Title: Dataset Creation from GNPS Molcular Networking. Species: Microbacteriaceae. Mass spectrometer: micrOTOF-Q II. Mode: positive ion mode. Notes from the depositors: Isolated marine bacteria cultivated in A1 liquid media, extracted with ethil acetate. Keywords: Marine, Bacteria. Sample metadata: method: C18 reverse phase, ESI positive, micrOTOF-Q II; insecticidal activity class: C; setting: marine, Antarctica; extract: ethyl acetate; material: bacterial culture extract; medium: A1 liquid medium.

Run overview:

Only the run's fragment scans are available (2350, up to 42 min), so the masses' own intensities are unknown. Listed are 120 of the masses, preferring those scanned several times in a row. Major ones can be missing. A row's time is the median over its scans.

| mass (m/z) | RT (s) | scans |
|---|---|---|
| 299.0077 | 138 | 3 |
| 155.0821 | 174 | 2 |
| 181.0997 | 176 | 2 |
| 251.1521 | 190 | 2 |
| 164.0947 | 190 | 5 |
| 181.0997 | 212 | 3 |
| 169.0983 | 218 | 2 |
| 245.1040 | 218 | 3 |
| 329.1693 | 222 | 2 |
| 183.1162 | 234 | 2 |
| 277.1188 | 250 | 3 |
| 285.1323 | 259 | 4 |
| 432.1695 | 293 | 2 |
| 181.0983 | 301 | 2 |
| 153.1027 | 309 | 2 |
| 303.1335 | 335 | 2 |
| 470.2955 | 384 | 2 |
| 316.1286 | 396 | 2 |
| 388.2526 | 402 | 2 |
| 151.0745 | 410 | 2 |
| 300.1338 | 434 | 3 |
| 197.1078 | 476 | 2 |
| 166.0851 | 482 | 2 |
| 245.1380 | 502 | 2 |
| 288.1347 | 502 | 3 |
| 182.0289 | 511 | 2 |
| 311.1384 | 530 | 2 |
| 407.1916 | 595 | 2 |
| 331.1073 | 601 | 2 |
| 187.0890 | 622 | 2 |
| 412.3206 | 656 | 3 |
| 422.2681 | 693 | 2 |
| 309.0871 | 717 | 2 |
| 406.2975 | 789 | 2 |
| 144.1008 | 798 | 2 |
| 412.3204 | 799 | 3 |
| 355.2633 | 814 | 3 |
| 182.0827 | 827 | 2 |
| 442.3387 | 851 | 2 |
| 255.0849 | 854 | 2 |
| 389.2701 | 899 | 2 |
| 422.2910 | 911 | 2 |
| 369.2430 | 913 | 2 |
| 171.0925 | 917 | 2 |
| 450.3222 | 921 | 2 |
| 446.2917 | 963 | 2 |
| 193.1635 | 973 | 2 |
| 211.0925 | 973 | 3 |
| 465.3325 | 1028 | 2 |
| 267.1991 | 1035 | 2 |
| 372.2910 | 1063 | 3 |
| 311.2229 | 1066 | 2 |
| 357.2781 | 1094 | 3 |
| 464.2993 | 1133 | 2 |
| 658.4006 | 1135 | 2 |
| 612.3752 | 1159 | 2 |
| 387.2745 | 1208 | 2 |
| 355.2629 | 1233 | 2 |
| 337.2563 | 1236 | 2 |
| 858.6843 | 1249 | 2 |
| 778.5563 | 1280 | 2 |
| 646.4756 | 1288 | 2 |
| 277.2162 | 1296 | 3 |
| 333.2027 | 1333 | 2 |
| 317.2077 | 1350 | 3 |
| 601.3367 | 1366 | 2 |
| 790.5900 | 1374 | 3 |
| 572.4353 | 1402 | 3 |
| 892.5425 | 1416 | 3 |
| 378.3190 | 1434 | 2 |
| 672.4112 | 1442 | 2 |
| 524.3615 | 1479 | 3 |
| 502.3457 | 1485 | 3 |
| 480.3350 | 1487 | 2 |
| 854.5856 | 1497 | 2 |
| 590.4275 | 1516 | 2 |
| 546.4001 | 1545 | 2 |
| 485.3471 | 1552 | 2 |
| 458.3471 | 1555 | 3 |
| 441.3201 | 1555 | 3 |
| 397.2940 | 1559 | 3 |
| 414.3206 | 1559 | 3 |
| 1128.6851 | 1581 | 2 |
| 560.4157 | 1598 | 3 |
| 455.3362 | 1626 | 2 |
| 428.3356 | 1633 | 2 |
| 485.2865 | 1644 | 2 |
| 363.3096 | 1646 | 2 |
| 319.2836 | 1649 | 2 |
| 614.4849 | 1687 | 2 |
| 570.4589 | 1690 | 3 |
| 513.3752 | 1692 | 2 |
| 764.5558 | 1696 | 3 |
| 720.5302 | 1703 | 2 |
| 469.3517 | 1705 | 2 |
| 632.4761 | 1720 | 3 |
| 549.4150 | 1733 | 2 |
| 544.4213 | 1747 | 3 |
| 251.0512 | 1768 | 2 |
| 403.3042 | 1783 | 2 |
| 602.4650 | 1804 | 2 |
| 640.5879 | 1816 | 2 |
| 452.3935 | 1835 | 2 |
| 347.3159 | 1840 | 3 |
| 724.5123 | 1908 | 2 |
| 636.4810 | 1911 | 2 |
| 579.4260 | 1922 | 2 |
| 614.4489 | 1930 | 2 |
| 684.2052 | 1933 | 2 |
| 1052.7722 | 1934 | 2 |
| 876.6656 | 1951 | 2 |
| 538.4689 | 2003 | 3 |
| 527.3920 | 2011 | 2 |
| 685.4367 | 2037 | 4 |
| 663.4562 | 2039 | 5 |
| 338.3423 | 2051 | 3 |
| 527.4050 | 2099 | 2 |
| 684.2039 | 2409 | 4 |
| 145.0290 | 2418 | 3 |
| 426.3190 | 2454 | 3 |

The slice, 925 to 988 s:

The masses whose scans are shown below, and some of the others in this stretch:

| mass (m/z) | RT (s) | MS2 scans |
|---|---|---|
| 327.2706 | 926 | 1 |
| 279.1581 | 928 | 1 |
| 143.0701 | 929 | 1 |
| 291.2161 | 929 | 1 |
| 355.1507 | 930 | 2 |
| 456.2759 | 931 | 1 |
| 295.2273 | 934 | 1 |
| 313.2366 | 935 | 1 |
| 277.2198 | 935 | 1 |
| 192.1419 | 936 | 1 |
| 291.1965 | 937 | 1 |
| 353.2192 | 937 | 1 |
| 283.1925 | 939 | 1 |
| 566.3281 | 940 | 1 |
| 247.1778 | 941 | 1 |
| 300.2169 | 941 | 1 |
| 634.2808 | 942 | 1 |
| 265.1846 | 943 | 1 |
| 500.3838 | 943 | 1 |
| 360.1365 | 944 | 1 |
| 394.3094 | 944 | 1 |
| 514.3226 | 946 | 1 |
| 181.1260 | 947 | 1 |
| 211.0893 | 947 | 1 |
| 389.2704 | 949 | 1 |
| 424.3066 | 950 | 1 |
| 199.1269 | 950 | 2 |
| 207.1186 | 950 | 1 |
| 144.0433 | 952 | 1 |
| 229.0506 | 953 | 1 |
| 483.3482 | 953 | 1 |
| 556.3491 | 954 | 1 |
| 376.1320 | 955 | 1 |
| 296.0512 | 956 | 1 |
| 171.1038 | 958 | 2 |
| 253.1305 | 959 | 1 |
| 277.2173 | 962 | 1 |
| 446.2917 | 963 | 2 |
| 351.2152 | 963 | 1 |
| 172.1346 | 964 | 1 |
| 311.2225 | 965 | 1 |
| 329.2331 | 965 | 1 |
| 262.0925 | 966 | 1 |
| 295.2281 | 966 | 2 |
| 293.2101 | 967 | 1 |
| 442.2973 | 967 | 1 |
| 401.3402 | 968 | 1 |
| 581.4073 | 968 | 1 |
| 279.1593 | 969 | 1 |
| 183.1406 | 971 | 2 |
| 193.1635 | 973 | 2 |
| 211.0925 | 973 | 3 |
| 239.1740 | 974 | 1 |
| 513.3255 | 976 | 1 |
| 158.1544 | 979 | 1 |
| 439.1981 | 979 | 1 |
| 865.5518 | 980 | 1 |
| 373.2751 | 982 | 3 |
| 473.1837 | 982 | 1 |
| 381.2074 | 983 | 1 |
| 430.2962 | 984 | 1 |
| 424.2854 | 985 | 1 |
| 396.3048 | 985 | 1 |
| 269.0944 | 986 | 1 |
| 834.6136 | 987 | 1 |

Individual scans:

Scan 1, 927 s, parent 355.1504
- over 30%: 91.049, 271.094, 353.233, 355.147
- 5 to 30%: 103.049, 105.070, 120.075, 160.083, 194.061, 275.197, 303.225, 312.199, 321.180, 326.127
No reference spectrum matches. Formula: undetermined. Small ions: 105.070 C8H9+.

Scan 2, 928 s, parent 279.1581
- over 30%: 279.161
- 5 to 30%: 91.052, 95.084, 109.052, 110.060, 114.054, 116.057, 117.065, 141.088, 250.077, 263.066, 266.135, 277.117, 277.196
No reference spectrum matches. Formula: undetermined. Small ions: 117.065 C4H9N2O2+, 114.054 C5H8NO2+, 95.084 C7H11+.

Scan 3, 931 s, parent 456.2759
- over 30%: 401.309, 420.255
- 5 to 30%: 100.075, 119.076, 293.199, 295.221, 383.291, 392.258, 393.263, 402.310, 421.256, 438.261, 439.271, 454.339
Tentative composition C27H38NO5+.

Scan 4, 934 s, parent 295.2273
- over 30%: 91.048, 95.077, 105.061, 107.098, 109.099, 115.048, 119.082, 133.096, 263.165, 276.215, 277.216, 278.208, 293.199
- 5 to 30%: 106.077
Composition C18H31O3+; not identified further. Much of the strong signal is not assigned to this ion.

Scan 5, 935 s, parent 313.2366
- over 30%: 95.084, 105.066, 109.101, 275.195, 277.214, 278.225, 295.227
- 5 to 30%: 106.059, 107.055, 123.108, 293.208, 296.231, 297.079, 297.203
Tentative composition C18H33O4+. Much of the strong signal is not assigned to this ion.

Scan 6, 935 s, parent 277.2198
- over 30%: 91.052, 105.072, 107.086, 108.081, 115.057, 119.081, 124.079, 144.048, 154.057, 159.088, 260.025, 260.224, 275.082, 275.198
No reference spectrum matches. Formula: undetermined.

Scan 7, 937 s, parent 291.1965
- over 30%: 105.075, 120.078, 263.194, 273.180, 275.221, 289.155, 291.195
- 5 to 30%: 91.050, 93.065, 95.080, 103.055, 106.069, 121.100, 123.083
Tentative composition C18H27O3+. This scan alone may not settle the call. Much of the strong signal is not assigned to this ion.

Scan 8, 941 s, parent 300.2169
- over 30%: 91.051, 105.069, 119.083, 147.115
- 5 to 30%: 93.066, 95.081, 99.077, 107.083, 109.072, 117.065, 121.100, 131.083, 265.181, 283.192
Composition C16H30NO4+; not identified further. Much of the strong signal is not assigned to this ion.

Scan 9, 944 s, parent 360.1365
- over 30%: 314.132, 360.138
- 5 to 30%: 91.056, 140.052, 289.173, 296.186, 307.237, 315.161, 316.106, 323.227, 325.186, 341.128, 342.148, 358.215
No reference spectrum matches. Formula: undetermined.

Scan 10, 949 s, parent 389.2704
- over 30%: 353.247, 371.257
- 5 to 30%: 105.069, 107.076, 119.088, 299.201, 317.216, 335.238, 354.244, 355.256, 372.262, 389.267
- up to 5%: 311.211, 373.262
C24H37O4+; most likely C24H36O4 as [M+H]+. No structure assigned. Confidence 0.77.
Peaks: 389.267 C24H37O4+ precursor; 371.257 C24H35O3+; 353.247 C24H33O2+; 299.201 C20H27O2+; 105.069 C8H9+

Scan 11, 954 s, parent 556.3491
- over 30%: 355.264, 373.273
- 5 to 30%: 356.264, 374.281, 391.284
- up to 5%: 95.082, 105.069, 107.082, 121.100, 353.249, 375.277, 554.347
C29H50NO9+; most likely C29H49NO9 as [M+H]+. No structure assigned. Confidence 0.85.
Peaks: 391.284 C24H39O4+; 374.281 C27H36N+; 373.273 C24H37O3+
Structure candidates for C29H49NO9 [M+H]+, most likely first: CC(CCC(=O)O)C1CCC2C3C(O)CC4CC(OC(=O)NC(CO)(CO)CO)CCC4(C)C3CC(O)C12C 0.31; something else 0.69

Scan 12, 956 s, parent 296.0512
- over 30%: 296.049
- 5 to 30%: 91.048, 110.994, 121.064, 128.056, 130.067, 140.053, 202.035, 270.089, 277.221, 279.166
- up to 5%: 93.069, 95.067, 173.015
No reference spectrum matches. Formula: undetermined. Small ions: 121.064 C8H9O+, 93.069 C7H9+.

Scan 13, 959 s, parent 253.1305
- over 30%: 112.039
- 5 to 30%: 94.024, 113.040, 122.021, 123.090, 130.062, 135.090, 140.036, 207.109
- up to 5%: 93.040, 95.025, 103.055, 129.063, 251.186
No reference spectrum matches. Formula: undetermined. Small ions: 135.090 C8H11N2+, 112.039 C5H6NO2+.

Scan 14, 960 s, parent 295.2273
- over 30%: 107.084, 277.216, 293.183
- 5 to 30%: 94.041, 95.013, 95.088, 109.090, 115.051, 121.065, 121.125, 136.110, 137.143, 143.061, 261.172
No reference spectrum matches. Formula: undetermined. Losses from the precursor: H2O to 277.216.

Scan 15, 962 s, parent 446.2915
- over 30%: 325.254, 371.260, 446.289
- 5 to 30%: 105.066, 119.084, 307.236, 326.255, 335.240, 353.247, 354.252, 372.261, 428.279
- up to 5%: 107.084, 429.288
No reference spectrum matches. Formula: undetermined. Losses from the precursor: H2O to 428.279. Small ions: 107.084 C8H11+.

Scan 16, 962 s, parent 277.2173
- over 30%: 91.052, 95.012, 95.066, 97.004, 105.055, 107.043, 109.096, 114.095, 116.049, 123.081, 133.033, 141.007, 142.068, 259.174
Tentative composition C18H29O2+. This ion alone may not settle the call. Much of the strong signal is not assigned to this ion.

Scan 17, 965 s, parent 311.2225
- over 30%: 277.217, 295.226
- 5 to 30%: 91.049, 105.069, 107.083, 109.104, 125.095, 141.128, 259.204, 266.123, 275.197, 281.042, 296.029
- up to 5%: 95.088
C18H31O4+; most likely C18H30O4 as [M+H]+. No structure assigned.

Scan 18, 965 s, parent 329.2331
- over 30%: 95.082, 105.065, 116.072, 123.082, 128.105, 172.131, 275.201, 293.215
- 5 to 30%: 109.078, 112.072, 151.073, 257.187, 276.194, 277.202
Tentative composition C18H33O5+. Much of the strong signal is not assigned to this ion.

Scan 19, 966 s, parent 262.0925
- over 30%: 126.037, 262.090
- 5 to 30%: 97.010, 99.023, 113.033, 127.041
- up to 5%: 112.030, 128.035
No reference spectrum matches. Tentative formulas, best first: C11H20NO2S2+ 0.08.

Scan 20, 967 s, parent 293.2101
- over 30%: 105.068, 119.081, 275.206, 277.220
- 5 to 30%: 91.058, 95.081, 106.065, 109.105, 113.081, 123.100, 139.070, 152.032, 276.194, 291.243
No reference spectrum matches. Formula: undetermined.

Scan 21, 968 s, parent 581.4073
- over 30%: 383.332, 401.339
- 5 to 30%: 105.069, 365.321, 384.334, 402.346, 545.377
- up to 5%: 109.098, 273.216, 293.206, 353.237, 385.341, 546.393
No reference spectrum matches. Formula: undetermined. Losses from the precursor: C6H12O6 to 401.339. Small ions: 105.069 C8H9+.

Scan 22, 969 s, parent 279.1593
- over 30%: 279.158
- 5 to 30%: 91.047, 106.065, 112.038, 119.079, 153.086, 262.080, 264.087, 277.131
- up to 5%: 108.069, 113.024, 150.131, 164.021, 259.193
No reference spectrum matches. Formula: undetermined. Small ions: 106.065 C7H8N+.

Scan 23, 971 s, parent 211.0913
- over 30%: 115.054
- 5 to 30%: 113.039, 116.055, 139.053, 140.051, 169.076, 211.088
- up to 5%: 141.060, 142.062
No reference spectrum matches. Formula: undetermined.

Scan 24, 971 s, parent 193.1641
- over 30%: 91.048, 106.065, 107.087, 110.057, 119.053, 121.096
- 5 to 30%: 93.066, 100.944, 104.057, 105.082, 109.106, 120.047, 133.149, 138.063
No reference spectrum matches. Formula: undetermined. Small ions: 121.096 C4H13N2O2+.

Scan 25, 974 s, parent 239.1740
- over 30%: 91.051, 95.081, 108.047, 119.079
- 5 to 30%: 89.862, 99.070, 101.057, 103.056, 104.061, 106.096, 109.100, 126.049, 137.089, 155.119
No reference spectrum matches. Formula: undetermined. Small ions: 109.100 C8H13+.

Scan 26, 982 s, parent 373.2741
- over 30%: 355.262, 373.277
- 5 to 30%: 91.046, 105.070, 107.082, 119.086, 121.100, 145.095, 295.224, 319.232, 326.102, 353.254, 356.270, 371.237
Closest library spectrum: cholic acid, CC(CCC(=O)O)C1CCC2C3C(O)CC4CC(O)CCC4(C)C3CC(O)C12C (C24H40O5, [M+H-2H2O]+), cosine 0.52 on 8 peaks; too weak to name it. Tentative formulas, best first: C24H37O3+ 0.92. Assuming C24H37O3+: fragment formulas: 355.262 C24H35O2+, 295.224 C18H31O3+, 121.100 C9H13+, 119.086 C9H11+, 105.070 C8H9+. Losses from the precursor: H2O to 355.262, C6H6 to 295.224.

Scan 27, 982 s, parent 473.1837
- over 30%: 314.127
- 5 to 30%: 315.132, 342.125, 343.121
C26H25N4O5+; most likely C26H24N4O5 as [M+H]+. No structure assigned. Confidence 0.95. Class: Carboxylic acids and derivatives.
Peaks: 343.121 C25H15N2+; 342.125 C23H18O3+•; 314.127 C20H16N3O+

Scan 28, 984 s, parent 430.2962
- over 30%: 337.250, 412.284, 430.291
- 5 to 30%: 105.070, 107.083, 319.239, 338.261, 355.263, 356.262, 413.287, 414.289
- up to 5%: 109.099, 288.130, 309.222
Tentatively glycocholic acid, CC(CCC(=O)NCC(=O)O)C1CCC2C3C(O)CC4CC(O)CCC4(C)C3CC(O)C12C or a related isomer (C26H43NO6, [M+H-2H2O]+). Confidence 0.65. Class: Steroids and steroid derivatives.
Peaks: 430.291 C26H40NO4+ precursor; 412.284 C26H38NO3+; 355.263 C24H35O2+; 337.250 C24H33O+; 319.239 C24H31+; 105.070 C8H9+
Structure candidates, most likely first: glycocholic acid, CC(CCC(=O)NCC(=O)O)C1CCC2C3C(O)CC4CC(O)CCC4(C)C3CC(O)C12C as [M+H-2H2O]+ 0.17; CC(CCC(=O)NCC(=O)O)C1CCC2C3C(O)C=C4CC(O)CCC4(C)C3CCC12C as [M+H-H2O]+ 0.07; glycohyocholic acid, CC(CCC(=O)NCC(=O)O)C1CCC2C3C(O)C(O)C4CC(O)CCC4(C)C3CCC12C as [M+H-2H2O]+ 0.06; CC(CCC(=O)NCC(=O)O)C1CCC2C3CCC4CC(=O)CCC4(C)C3CC(O)C12C as [M+H-H2O]+ (in silico) 0.03; something else 0.67

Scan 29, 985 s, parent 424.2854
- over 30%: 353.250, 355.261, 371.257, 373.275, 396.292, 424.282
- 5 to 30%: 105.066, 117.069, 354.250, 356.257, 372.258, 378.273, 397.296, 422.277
Tentative composition C27H38NO3+.

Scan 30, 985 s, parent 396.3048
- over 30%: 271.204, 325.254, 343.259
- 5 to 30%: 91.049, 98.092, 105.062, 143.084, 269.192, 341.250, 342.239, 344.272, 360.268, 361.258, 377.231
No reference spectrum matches. Formula: undetermined. Small ions: 143.084 C11H11+.

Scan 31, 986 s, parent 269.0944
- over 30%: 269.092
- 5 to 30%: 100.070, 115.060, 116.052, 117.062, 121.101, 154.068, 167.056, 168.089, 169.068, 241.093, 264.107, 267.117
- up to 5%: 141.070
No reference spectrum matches. Formula: undetermined. Small ions: 141.070 C11H9+, 121.101 C9H13+.

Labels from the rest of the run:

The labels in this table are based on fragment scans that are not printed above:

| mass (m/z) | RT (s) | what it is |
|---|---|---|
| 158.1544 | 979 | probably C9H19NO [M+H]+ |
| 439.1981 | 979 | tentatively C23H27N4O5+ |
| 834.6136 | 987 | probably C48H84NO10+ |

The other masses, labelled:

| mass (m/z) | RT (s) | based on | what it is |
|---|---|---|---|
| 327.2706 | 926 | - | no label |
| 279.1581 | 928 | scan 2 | no label |
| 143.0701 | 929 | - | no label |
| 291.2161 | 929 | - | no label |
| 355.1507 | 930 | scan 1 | no label |
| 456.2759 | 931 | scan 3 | tentatively C27H38NO5+ |
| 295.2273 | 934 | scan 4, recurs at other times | probably C18H31O3+ (the spectrum may be mixed) (perhaps background, or a peak's tail) |
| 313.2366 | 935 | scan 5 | tentatively C18H33O4+ (the spectrum may be mixed) |
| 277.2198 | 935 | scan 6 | no label |
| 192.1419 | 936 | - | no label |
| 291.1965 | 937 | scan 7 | tentatively C18H27O3+ (the spectrum may be mixed) |
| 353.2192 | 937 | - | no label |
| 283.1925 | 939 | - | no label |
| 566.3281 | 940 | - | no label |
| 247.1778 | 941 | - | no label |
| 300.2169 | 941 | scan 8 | probably C16H30NO4+ (the spectrum may be mixed) |
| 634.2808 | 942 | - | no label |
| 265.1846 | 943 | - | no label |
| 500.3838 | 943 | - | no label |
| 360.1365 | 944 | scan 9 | no label |
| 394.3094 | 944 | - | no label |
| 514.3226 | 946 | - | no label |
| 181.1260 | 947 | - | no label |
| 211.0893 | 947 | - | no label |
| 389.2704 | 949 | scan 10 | probably C24H36O4 [M+H]+ |
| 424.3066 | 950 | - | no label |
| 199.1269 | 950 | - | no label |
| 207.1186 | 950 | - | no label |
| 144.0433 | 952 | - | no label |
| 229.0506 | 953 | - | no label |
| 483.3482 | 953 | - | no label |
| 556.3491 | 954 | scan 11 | probably C29H49NO9 [M+H]+ |
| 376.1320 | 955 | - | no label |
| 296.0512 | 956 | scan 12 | no label |
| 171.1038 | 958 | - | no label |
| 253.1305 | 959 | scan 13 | no label |
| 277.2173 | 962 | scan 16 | tentatively C18H29O2+ (the spectrum may be mixed) |
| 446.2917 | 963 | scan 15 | no label |
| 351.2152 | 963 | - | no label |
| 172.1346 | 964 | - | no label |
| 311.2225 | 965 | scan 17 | probably C18H30O4 [M+H]+ |
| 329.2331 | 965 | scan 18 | tentatively C18H33O5+ (the spectrum may be mixed) |
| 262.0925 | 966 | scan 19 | no label |
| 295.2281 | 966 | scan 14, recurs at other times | no label (perhaps background, or a peak's tail) |
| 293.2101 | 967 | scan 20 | no label |
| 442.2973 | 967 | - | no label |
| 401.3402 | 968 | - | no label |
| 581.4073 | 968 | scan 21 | no label |
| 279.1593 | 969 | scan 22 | no label |
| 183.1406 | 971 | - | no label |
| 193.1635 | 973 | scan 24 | no label |
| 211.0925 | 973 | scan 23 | no label |
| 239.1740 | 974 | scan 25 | no label |
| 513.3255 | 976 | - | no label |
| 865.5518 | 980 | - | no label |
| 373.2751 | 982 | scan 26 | no label |
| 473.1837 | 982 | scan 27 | probably C26H24N4O5 [M+H]+ |
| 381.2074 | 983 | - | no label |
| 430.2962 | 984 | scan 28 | tentatively glycocholic acid or an isomer, C26H43NO6 [M+H-2H2O]+ |
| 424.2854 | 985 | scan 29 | tentatively C27H38NO3+ |
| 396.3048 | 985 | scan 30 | no label |
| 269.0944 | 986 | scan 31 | no label |